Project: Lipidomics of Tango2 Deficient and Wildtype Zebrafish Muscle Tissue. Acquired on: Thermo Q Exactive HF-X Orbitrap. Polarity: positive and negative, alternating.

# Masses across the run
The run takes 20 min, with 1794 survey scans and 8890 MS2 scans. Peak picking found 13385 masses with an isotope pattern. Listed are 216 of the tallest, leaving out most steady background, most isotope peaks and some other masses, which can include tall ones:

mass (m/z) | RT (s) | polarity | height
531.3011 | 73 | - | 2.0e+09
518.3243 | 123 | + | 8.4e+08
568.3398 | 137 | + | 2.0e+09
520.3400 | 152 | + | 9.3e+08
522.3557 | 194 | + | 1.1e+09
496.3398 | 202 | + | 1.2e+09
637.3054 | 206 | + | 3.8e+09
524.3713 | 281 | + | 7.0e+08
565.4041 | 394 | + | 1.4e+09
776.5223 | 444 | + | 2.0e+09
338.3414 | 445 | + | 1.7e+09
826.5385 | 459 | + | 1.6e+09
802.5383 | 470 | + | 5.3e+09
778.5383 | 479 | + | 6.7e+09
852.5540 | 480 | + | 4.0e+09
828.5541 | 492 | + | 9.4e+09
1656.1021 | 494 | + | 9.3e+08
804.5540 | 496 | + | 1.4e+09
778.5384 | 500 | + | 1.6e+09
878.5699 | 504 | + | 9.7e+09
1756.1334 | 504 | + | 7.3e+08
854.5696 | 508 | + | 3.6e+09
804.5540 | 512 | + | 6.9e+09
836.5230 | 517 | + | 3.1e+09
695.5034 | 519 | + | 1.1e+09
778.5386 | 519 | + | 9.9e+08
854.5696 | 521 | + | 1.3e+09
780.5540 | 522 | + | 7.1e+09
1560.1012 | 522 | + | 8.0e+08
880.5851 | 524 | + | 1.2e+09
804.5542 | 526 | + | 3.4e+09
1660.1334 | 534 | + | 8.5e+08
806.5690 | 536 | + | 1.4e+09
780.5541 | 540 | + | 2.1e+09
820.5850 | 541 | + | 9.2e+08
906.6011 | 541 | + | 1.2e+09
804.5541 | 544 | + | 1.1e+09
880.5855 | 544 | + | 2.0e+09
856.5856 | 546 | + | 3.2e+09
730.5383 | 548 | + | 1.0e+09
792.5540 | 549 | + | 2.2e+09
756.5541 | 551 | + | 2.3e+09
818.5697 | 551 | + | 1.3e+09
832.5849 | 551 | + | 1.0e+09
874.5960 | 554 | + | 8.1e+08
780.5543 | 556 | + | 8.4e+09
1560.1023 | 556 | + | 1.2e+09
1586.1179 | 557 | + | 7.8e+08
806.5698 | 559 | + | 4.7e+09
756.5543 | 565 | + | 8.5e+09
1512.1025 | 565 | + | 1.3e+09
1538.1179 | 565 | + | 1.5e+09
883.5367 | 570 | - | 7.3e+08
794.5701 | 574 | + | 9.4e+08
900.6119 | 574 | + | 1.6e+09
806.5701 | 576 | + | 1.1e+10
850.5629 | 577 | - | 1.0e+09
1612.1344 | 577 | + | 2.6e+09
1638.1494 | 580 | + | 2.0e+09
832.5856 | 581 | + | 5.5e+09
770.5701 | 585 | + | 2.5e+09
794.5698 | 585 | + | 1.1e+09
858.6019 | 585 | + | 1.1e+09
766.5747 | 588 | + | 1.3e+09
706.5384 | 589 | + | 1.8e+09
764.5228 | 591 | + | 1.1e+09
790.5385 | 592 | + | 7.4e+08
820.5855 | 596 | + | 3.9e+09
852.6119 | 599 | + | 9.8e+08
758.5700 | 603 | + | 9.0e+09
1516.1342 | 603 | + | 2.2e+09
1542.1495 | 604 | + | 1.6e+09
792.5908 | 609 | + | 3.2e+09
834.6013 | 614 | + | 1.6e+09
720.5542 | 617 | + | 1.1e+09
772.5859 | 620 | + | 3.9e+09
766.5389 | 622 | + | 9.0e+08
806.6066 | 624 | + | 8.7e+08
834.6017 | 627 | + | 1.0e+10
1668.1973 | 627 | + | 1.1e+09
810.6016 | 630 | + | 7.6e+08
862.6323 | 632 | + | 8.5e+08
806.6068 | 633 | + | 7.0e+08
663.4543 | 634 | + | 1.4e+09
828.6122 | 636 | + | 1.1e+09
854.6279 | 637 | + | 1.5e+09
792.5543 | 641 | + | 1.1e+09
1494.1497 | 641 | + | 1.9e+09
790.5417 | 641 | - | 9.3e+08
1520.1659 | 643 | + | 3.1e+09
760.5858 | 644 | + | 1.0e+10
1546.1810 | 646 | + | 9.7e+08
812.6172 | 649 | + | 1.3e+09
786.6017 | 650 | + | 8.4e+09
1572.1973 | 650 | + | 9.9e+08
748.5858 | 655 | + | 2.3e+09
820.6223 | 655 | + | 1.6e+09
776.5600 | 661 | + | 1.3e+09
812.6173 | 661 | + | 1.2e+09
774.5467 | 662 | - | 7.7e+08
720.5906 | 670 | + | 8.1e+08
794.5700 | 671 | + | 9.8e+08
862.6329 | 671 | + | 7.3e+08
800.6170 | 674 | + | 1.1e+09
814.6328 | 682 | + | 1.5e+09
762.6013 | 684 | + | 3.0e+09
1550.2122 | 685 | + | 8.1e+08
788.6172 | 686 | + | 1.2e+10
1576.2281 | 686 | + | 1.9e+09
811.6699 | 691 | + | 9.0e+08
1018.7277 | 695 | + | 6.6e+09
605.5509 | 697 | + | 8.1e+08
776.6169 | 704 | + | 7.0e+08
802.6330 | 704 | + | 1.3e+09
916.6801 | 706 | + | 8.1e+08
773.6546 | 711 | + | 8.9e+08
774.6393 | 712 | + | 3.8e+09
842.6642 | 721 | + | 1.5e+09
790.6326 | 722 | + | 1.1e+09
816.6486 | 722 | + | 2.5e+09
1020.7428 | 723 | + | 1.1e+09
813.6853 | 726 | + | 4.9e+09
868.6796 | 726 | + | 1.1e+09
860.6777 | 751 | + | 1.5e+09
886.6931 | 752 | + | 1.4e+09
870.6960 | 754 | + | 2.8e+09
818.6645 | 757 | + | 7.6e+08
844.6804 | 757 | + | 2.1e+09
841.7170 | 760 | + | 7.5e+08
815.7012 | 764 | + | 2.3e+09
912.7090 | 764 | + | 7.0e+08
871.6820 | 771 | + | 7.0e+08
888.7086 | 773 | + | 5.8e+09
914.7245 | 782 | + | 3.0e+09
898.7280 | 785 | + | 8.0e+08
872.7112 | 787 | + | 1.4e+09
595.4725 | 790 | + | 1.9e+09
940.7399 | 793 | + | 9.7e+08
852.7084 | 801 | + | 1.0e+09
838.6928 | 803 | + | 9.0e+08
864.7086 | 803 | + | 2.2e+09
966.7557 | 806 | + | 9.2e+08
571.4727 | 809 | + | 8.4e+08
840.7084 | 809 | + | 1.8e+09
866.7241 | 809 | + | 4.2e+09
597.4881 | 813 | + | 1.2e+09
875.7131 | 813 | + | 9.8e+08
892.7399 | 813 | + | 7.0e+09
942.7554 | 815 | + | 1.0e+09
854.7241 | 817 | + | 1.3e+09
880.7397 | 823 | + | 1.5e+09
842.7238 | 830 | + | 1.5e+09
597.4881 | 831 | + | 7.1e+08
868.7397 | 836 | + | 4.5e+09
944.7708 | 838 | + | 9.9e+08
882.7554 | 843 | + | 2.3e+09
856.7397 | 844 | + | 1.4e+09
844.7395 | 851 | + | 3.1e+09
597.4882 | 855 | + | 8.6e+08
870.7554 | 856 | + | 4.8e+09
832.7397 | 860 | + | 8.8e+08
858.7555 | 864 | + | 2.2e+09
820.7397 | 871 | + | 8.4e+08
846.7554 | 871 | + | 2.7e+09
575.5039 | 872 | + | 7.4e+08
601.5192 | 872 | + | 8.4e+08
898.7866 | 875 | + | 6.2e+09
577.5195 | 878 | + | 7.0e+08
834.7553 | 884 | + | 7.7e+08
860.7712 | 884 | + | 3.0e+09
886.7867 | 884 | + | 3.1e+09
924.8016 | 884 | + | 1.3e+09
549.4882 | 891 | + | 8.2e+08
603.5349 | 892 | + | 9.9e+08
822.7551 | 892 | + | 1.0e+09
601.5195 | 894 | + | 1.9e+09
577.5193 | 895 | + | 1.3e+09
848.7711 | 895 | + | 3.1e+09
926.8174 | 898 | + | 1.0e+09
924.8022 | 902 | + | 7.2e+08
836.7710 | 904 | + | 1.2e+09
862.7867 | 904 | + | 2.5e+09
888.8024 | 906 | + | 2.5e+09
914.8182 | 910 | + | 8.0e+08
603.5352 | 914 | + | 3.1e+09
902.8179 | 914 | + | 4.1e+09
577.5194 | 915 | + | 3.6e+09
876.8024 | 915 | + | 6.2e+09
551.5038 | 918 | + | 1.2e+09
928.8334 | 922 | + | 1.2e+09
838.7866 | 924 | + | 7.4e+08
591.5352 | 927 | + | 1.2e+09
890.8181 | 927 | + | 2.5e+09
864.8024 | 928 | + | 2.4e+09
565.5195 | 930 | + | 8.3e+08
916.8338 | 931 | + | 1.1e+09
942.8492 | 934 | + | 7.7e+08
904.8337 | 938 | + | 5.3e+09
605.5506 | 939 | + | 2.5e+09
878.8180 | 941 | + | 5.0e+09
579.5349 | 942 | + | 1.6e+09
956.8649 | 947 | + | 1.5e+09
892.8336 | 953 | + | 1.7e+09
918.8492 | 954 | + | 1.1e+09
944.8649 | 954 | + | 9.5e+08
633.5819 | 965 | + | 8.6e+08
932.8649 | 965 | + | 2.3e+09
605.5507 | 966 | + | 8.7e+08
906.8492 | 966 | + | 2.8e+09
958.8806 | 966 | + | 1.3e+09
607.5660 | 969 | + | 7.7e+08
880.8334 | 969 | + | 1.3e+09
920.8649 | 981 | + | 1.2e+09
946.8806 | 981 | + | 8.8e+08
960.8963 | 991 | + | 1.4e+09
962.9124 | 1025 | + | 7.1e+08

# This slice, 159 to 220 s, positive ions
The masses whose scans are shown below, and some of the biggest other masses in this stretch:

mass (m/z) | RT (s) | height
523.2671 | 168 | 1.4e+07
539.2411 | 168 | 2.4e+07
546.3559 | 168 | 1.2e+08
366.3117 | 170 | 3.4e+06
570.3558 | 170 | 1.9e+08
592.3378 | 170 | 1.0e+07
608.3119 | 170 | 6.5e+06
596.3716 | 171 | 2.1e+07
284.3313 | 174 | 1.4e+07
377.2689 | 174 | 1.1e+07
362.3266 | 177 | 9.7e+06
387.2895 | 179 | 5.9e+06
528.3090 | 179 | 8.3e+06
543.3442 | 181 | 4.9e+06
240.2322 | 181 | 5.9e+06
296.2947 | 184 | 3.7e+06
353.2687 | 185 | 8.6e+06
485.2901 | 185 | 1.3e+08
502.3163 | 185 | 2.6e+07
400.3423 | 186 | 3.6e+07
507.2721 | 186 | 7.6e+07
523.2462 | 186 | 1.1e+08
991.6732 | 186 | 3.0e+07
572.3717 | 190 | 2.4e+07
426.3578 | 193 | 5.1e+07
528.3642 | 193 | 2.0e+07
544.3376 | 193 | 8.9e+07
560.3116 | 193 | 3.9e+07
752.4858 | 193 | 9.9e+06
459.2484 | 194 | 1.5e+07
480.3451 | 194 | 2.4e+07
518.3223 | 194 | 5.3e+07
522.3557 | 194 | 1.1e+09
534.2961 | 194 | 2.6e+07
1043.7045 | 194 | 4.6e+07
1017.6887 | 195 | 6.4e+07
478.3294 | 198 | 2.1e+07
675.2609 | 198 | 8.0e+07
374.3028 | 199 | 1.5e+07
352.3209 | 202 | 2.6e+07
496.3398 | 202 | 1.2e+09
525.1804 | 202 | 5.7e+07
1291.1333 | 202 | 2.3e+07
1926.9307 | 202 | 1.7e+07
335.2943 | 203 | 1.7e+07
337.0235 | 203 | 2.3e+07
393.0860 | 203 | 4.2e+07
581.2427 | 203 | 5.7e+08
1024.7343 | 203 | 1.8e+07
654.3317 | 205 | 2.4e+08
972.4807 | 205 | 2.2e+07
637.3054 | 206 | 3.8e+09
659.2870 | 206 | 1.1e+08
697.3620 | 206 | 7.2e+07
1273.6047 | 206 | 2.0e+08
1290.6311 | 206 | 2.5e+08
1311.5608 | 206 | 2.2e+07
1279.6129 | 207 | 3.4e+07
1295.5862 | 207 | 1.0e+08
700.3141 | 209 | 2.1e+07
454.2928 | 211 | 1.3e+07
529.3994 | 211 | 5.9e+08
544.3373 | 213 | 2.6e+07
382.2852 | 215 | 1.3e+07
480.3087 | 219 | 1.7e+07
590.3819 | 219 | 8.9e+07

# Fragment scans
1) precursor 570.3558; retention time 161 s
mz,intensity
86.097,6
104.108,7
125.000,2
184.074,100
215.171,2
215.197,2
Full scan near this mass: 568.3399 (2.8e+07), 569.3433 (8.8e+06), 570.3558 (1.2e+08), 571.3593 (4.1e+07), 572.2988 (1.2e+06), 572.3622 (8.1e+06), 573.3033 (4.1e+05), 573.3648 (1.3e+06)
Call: Fragments are those of a lysophosphatidylcholine. Mass fits LPC 22:5, C30H52NO7P, as [M+H]+.
Fragment ions: 86.097: C5H12N+ | 104.108: C5H14NO+ | 184.074: C5H15NO4P+

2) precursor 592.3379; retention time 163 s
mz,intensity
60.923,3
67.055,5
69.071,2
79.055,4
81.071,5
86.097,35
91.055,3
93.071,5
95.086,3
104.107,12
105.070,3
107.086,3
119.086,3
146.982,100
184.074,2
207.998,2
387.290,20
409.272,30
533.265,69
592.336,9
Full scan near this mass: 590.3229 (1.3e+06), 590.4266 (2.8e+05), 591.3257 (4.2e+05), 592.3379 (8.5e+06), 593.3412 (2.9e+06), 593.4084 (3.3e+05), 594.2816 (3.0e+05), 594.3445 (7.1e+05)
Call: Comes out with scan 1, and the two masses fit one molecule, C30H52NO7P, as [M+H]+ there and [M+Na]+ here. Probably LPC 22:5, C30H52NO7P, as [M+Na]+. (p = 0.81).
Fragment ions: 67.055: C5H7+ | 81.071: C6H9+ | 86.097: C5H12N+ | 93.071: C7H9+ | 104.107: C5H14NO+ | 146.982: C2H5NaO4P+ | 533.265: C27H43NaO7P+ (loss of C3H9N) | 592.336: precursor

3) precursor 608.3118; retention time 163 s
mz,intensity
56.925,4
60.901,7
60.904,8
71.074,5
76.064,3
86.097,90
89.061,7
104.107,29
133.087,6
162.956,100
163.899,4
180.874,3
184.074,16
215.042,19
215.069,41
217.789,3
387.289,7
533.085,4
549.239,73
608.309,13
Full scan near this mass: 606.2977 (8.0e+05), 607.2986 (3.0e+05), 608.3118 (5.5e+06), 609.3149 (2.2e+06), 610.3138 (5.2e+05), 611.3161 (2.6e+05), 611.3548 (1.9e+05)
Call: Elutes with scan 1, and together they fit one molecule, C30H52NO7P, as [M+H]+ there and [M+K]+ here. A weak lead: LPC 22:5, C30H52NO7P, [M+K]+. (p = 0.56).
Fragment ions: 86.097: C5H12N+ | 104.107: C5H14NO+ | 162.956: C2H5KO4P+ | 549.239: C27H43KO7P+ (loss of C3H9N) | 608.309: precursor

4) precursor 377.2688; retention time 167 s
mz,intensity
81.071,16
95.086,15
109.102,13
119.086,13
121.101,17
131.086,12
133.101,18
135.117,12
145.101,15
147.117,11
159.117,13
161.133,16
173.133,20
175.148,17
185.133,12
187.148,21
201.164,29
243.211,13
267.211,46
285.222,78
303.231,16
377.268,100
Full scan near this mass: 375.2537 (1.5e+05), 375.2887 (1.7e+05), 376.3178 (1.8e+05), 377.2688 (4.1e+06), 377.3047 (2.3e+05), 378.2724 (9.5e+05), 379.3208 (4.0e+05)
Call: Ion formula C23H37O4+; adduct and structure open. (p = 1.00).
Fragment ions: 81.071: C6H9+ | 95.086: C7H11+ | 109.102: C8H13+ | 119.086: C9H11+ | 121.101: C9H13+ | 131.086: C10H11+ | 133.101: C10H13+ | 135.117: C10H15+ | 145.101: C11H13+ | 147.117: C11H15+ | 159.117: C12H15+ | 161.133: C12H17+ | 173.133: C13H17+ | 175.148: C13H19+ | 185.133: C14H17+ (loss of C9H20O4) | 187.148: C14H19+ (loss of C9H18O4) | 201.164: C15H21+ (loss of C8H16O4) | 267.211: C20H27+ | 285.222: C20H29O+ (loss of C3H8O3) | 377.268: precursor

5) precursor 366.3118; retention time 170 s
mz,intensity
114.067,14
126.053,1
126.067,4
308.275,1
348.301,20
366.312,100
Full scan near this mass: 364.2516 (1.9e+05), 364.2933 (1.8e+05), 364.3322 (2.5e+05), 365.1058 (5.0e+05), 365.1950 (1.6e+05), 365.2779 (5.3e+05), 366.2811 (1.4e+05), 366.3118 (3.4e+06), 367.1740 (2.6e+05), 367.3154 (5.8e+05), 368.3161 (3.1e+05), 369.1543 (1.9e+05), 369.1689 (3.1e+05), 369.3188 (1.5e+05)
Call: Best ion formula, uncertain: C21H40N3O2+. (p = 0.86).
Fragment ions: 114.067: C4H8N3O+ | 126.067: C5H8N3O+ | 348.301: C21H38N3O+ (loss of H2O) | 366.312: precursor

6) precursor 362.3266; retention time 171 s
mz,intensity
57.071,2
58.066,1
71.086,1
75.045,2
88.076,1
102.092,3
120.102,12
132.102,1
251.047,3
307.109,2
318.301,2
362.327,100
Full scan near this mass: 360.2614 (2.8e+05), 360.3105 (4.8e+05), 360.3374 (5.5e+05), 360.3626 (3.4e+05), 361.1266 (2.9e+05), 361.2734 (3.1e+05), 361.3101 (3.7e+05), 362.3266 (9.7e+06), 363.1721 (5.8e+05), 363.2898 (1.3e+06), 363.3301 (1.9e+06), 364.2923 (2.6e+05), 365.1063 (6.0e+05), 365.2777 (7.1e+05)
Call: Best ion formula, uncertain: C20H44NO4+. (p = 0.90). Likely class: Organonitrogen compounds.
Fragment ions: 57.071: C4H9+ | 58.066: C3H8N+ | 71.086: C5H11+ | 75.045: C3H7O2+ | 88.076: C4H10NO+ | 102.092: C5H12NO+ | 120.102: C5H14NO2+ | 132.102: C6H14NO2+ | 318.301: C18H40NO3+ (loss of C2H4O) | 362.327: precursor

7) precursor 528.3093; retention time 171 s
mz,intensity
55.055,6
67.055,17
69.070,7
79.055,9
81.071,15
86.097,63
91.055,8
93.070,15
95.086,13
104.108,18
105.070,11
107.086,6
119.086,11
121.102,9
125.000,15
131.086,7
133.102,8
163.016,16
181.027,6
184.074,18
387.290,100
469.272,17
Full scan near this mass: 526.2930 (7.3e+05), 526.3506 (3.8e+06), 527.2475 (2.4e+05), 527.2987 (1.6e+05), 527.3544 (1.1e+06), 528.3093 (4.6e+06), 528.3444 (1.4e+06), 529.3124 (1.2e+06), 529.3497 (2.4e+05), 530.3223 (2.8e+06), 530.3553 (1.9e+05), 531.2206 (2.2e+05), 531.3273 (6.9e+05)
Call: Best ion formula, uncertain: C27H47NO7P+. (p = 0.76). Likely class: Glycerophospholipids. A better scan would help confirm this.
Fragment ions: 55.055: C4H7+ | 67.055: C5H7+ | 69.070: C5H9+ | 79.055: C6H7+ | 81.071: C6H9+ | 86.097: C5H12N+ | 91.055: C7H7+ | 93.070: C7H9+ | 95.086: C7H11+ | 104.108: C5H14NO+ | 105.070: C8H9+ | 107.086: C8H11+ | 119.086: C9H11+ | 121.102: C9H13+ | 125.000: C2H6O4P+ | 131.086: C10H11+ | 133.102: C10H13+ | 163.016: C5H8O4P+ | 181.027: C5H10O5P+ | 184.074: C5H15NO4P+ | 387.290: C25H39O3+ (loss of C2H8NO4P) | 469.272: C25H42O6P+ (loss of C2H5NO)

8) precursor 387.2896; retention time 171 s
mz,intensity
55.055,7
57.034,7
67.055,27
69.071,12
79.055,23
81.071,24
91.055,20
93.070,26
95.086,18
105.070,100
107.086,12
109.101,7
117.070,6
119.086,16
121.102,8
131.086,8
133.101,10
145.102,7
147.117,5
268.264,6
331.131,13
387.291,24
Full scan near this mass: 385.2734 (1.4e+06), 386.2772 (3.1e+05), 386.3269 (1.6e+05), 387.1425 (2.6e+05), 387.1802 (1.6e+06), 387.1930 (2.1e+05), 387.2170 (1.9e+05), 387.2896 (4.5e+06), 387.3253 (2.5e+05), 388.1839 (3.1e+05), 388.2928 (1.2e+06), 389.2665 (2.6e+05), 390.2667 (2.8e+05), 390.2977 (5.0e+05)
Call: Elutes with scan 7, which has this ion among its fragments, so it may be a piece formed before the scan. Going by this scan only: Ion formula C25H39O3+; adduct and structure open. (p = 1.00).
Fragment ions: 55.055: C4H7+ | 57.034: C3H5O+ | 67.055: C5H7+ | 69.071: C5H9+ | 79.055: C6H7+ | 81.071: C6H9+ | 91.055: C7H7+ | 93.070: C7H9+ | 95.086: C7H11+ | 105.070: C8H9+ | 107.086: C8H11+ | 109.101: C8H13+ | 117.070: C9H9+ | 119.086: C9H11+ | 121.102: C9H13+ | 131.086: C10H11+ | 133.101: C10H13+ | 145.102: C11H13+ | 147.117: C11H15+ | 387.291: precursor

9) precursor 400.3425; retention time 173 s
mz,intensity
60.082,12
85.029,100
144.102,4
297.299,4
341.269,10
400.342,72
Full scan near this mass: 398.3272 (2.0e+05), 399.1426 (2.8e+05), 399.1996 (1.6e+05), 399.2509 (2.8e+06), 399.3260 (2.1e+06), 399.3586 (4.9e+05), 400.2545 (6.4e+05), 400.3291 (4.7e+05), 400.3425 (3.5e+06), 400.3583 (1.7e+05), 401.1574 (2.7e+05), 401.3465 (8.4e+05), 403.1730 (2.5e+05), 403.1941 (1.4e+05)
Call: Ion formula C23H46NO4+; adduct and structure open. (p = 1.00). Likely class: Fatty Acyls.
Fragment ions: 60.082: C3H10N+ | 85.029: C4H5O2+ | 341.269: C20H37O4+ (loss of C3H9N) | 400.342: precursor

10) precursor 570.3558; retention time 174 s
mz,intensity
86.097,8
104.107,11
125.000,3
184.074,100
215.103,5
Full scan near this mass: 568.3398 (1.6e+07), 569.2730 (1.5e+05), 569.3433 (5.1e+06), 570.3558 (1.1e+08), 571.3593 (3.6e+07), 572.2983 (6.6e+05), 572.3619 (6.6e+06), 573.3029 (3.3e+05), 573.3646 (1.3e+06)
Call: Fragments are those of a lysophosphatidylcholine. Mass fits LPC 22:5, C30H52NO7P, as [M+H]+.
Fragment ions: 86.097: C5H12N+ | 104.107: C5H14NO+ | 184.074: C5H15NO4P+

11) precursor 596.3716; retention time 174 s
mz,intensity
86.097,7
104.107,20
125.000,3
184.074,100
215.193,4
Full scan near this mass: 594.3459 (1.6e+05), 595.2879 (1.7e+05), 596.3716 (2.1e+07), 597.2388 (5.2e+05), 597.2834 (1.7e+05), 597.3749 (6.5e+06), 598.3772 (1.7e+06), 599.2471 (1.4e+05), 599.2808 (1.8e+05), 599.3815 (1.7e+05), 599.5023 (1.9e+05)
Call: [M+H]+ of LPC 24:6, C32H54NO7P (rule-based lipid annotation).
Fragment ions: 86.097: C5H12N+ | 104.107: C5H14NO+ | 184.074: C5H15NO4P+

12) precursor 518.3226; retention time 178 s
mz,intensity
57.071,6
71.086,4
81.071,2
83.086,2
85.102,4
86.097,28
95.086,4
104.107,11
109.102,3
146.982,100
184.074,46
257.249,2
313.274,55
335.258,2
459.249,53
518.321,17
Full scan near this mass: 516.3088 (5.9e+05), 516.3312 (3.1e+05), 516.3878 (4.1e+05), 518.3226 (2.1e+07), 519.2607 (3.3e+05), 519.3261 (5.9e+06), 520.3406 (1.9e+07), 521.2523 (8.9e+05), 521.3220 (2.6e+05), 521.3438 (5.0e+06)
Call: Tentative: LPC 16:0 (C24H50NO7P, [M+Na]+). Compound class: lysophosphatidylcholine.
Fragment ions: 57.071: C4H9+ | 71.086: C5H11+ | 81.071: C6H9+ | 83.086: C6H11+ | 85.102: C6H13+ | 86.097: C5H12N+ | 95.086: C7H11+ | 104.107: C5H14NO+ | 109.102: C8H13+ | 146.982: C2H5NaO4P+ | 313.274: C19H37O3+ | 459.249: C21H41NaO7P+ (loss of C3H9N) | 518.321: precursor

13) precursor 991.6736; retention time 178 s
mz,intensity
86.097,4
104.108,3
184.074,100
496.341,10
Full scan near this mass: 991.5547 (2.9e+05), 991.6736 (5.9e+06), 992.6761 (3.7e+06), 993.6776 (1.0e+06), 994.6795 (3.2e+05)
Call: Ion formula C48H101N2O14P2+; adduct and structure open. (p = 0.99). Likely class: Glycerophospholipids.
Fragment ions: 184.074: C5H15NO4P+

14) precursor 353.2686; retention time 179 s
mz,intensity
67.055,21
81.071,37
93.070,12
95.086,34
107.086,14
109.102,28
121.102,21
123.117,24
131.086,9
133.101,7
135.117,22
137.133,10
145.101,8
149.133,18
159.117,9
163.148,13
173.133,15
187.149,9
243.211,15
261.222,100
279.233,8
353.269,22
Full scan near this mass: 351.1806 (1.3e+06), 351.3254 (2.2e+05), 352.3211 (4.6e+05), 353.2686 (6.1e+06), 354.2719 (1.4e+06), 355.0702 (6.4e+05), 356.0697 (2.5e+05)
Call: A weak lead: MG 18:3, C21H36O4, [M+H]+. (p = 0.57).
Fragment ions: 67.055: C5H7+ | 81.071: C6H9+ | 93.070: C7H9+ | 95.086: C7H11+ | 107.086: C8H11+ | 109.102: C8H13+ | 121.102: C9H13+ | 123.117: C9H15+ | 131.086: C10H11+ | 133.101: C10H13+ | 135.117: C10H15+ | 137.133: C10H17+ | 145.101: C11H13+ | 149.133: C11H17+ | 159.117: C12H15+ | 163.148: C12H19+ (loss of C9H18O4) | 173.133: C13H17+ | 187.149: C14H19+ | 243.211: C18H27+ | 261.222: C18H29O+ (loss of C3H8O3) | 279.233: C18H31O2+ (loss of C3H6O2) | 353.269: precursor

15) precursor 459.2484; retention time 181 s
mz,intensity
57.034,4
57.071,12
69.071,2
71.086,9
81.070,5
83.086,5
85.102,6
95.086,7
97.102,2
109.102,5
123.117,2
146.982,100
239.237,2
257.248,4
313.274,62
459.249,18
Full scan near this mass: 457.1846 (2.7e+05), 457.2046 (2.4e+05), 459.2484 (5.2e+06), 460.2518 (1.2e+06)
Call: Comes out with scan 12, which has this ion among its fragments, so it may be a piece broken off in the ion source. Going by this scan only: Best ion formula, uncertain: C21H41NaO7P+. (p = 0.59). Likely class: Glycerophospholipids.
Structure candidates for C21H41O7P [M+Na]+, most likely first: CCCCCCCCCCCCCCCC(=O)OCC(O)COP1(=O)OCCO1 (in silico) 0.12 | none of these 0.88
Fragment ions: 57.071: C4H9+ | 71.086: C5H11+ | 81.070: C6H9+ | 83.086: C6H11+ | 85.102: C6H13+ | 95.086: C7H11+ | 109.102: C8H13+ | 146.982: C2H5NaO4P+ | 313.274: C19H37O3+ (loss of C2H4NaO4P) | 459.249: precursor

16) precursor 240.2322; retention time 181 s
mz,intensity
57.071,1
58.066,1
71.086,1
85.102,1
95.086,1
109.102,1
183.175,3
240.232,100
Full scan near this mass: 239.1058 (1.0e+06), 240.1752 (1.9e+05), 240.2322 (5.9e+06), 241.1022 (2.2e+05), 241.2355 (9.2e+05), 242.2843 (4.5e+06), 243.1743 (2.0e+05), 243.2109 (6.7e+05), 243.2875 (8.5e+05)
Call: Ion formula C15H30NO+; adduct and structure open. (p = 1.00).
Fragment ions: 57.071: C4H9+ (loss of C11H21NO) | 58.066: C3H8N+ (loss of C12H22O) | 71.086: C5H11+ (loss of C10H19NO) | 85.102: C6H13+ (loss of C9H17NO) | 95.086: C7H11+ (loss of C8H19NO) | 109.102: C8H13+ (loss of C7H17NO) | 183.175: C12H23O+ (loss of C3H7N) | 240.232: precursor

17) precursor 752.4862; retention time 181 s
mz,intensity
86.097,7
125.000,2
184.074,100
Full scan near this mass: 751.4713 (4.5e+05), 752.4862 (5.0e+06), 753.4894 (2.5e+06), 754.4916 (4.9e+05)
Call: Candidate ion formulas, none certain: C41H71NO9P+, score 0.68. Top candidate: [M+H]+ of C41H70NO9P. Assuming C41H71NO9P+: assigned product ions: 184.074 C5H15NO4P+, 86.097 C5H12N+. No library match.

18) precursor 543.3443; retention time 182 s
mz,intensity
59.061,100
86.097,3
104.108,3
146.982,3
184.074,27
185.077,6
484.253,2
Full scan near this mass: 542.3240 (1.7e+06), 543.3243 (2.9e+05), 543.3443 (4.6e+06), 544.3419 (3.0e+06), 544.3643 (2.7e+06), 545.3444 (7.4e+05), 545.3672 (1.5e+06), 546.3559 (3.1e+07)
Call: Low-mass fragments fit 59.061 C2H7N2+. Candidate ion formulas, none certain: C31H47N2O6+, score 0.11. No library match.

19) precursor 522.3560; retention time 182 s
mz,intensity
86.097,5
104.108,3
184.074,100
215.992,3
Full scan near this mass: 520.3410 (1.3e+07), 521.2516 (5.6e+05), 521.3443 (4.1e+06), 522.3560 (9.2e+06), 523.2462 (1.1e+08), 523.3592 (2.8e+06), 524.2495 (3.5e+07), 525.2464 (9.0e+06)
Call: LPC 18:1, C26H52NO7P, [M+H]+; lysophosphatidylcholine by its class-specific fragments. The chain is known only by its carbons and double bonds.
Fragment ions: 86.097: C5H12N+ | 184.074: C5H15NO4P+

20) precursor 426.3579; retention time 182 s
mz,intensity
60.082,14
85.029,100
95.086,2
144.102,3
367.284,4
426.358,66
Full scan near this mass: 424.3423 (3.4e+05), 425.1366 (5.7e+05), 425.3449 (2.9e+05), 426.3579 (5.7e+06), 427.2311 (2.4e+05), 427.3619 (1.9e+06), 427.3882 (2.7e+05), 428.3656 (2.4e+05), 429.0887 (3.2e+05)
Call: Ion formula C25H48NO4+; adduct and structure open. (p = 1.00). Likely class: Fatty Acyls.
Fragment ions: 60.082: C3H10N+ | 85.029: C4H5O2+ | 426.358: precursor

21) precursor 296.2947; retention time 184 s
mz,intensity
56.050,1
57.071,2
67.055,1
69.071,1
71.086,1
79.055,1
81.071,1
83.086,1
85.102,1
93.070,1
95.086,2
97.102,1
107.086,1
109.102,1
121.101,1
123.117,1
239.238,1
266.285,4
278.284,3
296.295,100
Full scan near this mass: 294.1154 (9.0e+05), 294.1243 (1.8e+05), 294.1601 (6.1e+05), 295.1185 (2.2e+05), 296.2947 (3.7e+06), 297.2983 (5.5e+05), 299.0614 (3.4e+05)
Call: A weak lead: SPB 19:1;O2, C19H39NO2, [M+H-H2O]+. (p = 0.55).
Fragment ions: 56.050: C3H6N+ | 57.071: C4H9+ | 67.055: C5H7+ | 69.071: C5H9+ | 71.086: C5H11+ | 79.055: C6H7+ | 81.071: C6H9+ | 83.086: C6H11+ | 85.102: C6H13+ | 93.070: C7H9+ | 95.086: C7H11+ | 97.102: C7H13+ (loss of C12H25NO) | 107.086: C8H11+ | 109.102: C8H13+ (loss of C11H25NO) | 121.101: C9H13+ | 123.117: C9H15+ (loss of C10H23NO) | 239.238: C16H31O+ (loss of C3H7N) | 266.285: C18H36N+ (loss of CH2O) | 296.295: precursor

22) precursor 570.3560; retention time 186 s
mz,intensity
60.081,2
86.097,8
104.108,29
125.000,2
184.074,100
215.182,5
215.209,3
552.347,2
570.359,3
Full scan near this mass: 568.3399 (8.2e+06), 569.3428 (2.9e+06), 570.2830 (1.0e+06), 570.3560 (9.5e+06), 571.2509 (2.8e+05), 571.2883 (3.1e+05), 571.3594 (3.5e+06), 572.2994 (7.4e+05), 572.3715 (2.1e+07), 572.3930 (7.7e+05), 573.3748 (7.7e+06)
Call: Lipid: LPC 22:5 (C30H52NO7P, [M+H]+).
Fragment ions: 86.097: C5H12N+ | 104.108: C5H14NO+ | 184.074: C5H15NO4P+ | 570.359: precursor

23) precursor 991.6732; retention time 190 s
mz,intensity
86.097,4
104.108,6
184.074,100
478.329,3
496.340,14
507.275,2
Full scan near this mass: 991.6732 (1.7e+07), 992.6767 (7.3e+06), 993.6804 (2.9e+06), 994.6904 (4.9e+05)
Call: Ion formula C48H101N2O14P2+; adduct and structure open. (p = 0.99). Likely class: Glycerophospholipids.
Fragment ions: 104.108: C5H14NO+ | 184.074: C5H15NO4P+

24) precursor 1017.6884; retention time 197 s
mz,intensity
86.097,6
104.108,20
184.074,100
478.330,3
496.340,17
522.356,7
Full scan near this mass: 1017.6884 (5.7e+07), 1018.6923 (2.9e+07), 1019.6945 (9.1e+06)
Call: Low-mass fragments fit 104.108 C5H14NO+, 86.097 C5H12N+. No confident formula. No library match.

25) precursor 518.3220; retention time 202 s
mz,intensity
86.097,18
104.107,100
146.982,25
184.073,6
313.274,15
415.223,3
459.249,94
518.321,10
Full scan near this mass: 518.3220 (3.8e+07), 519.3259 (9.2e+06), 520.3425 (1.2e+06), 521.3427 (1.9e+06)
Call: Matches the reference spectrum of LPC 16:0: C24H50NO7P, ion [M+Na]+. Compound class: lysophosphatidylcholine.
Fragment ions: 86.097: C5H12N+ | 104.107: C5H14NO+ | 146.982: C2H5NaO4P+ | 415.223: C19H37NaO6P+ (loss of C5H13NO) | 459.249: C21H41NaO7P+ (loss of C3H9N) | 518.321: precursor

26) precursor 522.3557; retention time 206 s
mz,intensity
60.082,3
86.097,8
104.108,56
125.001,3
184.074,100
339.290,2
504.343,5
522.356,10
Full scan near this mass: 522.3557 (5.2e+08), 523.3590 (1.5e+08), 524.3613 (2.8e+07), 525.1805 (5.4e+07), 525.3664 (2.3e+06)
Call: Lipid: LPC 18:1 (C26H52NO7P, [M+H]+).
Fragment ions: 86.097: C5H12N+ | 104.108: C5H14NO+ | 184.074: C5H15NO4P+ | 522.356: precursor

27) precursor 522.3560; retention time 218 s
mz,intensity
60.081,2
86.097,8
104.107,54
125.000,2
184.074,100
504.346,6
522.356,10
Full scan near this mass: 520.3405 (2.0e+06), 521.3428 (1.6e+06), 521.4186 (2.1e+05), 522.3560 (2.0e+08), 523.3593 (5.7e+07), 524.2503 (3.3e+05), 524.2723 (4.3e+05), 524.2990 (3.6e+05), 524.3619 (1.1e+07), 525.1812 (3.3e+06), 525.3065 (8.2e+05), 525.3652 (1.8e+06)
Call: Level 3: LPC 18:1 | C26H52NO7P | [M+H]+.
Fragment ions: 86.097: C5H12N+ | 104.107: C5H14NO+ | 184.074: C5H15NO4P+ | 504.346: C26H51NO6P+ (loss of H2O) | 522.356: precursor

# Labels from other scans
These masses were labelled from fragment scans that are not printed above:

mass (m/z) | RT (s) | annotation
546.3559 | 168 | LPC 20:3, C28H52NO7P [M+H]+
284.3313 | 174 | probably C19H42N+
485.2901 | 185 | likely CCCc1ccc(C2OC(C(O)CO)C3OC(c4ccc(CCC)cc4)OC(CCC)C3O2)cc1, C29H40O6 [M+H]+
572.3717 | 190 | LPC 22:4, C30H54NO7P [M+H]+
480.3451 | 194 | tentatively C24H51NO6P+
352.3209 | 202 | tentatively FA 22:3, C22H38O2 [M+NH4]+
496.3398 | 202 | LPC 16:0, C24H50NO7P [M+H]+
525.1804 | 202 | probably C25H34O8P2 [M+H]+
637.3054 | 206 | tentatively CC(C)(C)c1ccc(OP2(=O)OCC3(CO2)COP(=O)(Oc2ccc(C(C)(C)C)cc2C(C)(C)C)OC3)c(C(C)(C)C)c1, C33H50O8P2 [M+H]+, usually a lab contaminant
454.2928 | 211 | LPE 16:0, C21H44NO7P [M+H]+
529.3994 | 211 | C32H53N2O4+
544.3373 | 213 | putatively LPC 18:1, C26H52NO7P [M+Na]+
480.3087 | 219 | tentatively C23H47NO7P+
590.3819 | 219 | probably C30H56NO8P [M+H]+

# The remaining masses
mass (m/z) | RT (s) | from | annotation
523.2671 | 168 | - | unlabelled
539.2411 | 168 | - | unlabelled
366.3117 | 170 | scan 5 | tentatively C21H40N3O2+
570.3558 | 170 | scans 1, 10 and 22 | LPC 22:5, C30H52NO7P [M+H]+
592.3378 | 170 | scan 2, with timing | probably [M+Na]+ of the molecule that gives 570.3558 (LPC 22:5)
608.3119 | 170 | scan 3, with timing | probably [M+K]+ of the molecule that gives 570.3558 (LPC 22:5)
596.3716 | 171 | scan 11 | LPC 24:6, C32H54NO7P [M+H]+
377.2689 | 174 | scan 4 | C23H37O4+
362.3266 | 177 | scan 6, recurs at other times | tentatively C20H44NO4+ (perhaps background, or a peak's tail)
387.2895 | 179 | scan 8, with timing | C25H39O3+, probably an in-source fragment of the molecule that gives 528.3090 (tentatively C27H47NO7P+)
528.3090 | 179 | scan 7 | tentatively C27H47NO7P+
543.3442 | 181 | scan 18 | unlabelled
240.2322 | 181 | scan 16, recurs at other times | C15H30NO+ (perhaps background, or a peak's tail)
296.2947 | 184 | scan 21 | tentatively SPB 19:1;O2, C19H39NO2 [M+H-H2O]+
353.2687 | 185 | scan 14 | tentatively MG 18:3, C21H36O4 [M+H]+
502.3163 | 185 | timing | probably [M+NH4]+ of the molecule that gives 485.2901 (C29H40O6)
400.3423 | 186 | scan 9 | C23H46NO4+
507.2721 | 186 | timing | probably [M+Na]+ of the molecule that gives 485.2901 (C29H40O6)
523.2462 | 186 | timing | probably [M+K]+ of the molecule that gives 485.2901 (C29H40O6)
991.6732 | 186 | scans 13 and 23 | C48H101N2O14P2+
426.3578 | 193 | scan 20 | C25H48NO4+
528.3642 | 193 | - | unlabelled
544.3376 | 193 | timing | probably [M+Na]+ of the molecule that gives 522.3557 (LPC 18:1)
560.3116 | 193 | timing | probably [M+K]+ of the molecule that gives 522.3557 (LPC 18:1)
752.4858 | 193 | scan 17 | unlabelled
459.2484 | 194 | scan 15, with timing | C21H41NaO7P+, probably an in-source fragment of the molecule that gives 518.3223 (putatively LPC 16:0)
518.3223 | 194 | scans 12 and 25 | putatively LPC 16:0, C24H50NO7P [M+Na]+
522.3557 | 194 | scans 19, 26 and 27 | LPC 18:1, C26H52NO7P [M+H]+
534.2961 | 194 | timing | probably [M+K]+ of the molecule that gives 518.3223 (putatively LPC 16:0)
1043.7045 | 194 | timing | probably [2M+H]+ of the molecule that gives 522.3557 (LPC 18:1)
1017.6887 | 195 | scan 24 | unlabelled
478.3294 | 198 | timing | probably [M+H-H2O]+ of the molecule that gives 496.3398 (LPC 16:0)
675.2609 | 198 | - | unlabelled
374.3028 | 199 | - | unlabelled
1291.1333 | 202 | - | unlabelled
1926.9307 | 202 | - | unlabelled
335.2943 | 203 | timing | probably [M+H]+ of the molecule that gives 352.3209 (tentatively FA 22:3)
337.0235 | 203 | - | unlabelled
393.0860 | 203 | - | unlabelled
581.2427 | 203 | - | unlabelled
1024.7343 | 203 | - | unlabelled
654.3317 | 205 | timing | probably [M+NH4]+ of the molecule that gives 637.3054 (C33H50O8P2), usually a lab contaminant
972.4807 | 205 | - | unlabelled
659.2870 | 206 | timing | probably [M+Na]+ of the molecule that gives 637.3054 (C33H50O8P2), usually a lab contaminant
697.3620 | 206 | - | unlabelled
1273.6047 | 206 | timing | probably [2M+H]+ of the molecule that gives 637.3054 (C33H50O8P2), usually a lab contaminant
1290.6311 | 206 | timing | probably [2M+NH4]+ of the molecule that gives 637.3054 (C33H50O8P2), usually a lab contaminant
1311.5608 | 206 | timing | probably [2M+K]+ of the molecule that gives 637.3054 (C33H50O8P2), usually a lab contaminant
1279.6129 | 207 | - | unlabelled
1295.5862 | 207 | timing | probably [2M+Na]+ of the molecule that gives 637.3054 (C33H50O8P2), usually a lab contaminant
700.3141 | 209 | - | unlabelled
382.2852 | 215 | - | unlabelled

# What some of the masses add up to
- At 170 s, 3 masses probably come from one molecule, LPC 22:5 (C30H52NO7P): 570.3558 [M+H]+, 592.3378 [M+Na]+ and 608.3119 [M+K]+.
- At 185 s, 4 masses probably come from one molecule, likely CCCc1ccc(C2OC(C(O)CO)C3OC(c4ccc(CCC)cc4)OC(CCC)C3O2)cc1 (C29H40O6): 485.2901 [M+H]+, 507.2721 [M+Na]+, 502.3163 [M+NH4]+ and 523.2462 [M+K]+.
- At 194 s, 4 masses probably come from one molecule, LPC 18:1 (C26H52NO7P): 522.3557 [M+H]+, 544.3376 [M+Na]+, 560.3116 [M+K]+ and 1043.7045 [2M+H]+.
- At 194 s, 3 masses probably come from one molecule, putatively LPC 16:0 (C24H50NO7P): 518.3223 [M+Na]+, 534.2961 [M+K]+ and 459.2484 fragment.
- At 202 s, 2 masses probably come from one molecule, LPC 16:0 (C24H50NO7P): 496.3398 [M+H]+ and 478.3294 [M+H-H2O]+.
- At 202 s, 2 masses probably come from one molecule, tentatively FA 22:3 (C22H38O2): 352.3209 [M+NH4]+ and 335.2943 [M+H]+.
- At 206 s, 7 masses probably come from one molecule, tentatively CC(C)(C)c1ccc(OP2(=O)OCC3(CO2)COP(=O)(Oc2ccc(C(C)(C)C)cc2C(C)(C)C)OC3)c(C(C)(C)C)c1 (C33H50O8P2), usually a lab contaminant: 637.3054 [M+H]+, 659.2870 [M+Na]+, 654.3317 [M+NH4]+, 1273.6047 [2M+H]+, 1295.5862 [2M+Na]+, 1290.6311 [2M+NH4]+ and 1311.5608 [2M+K]+.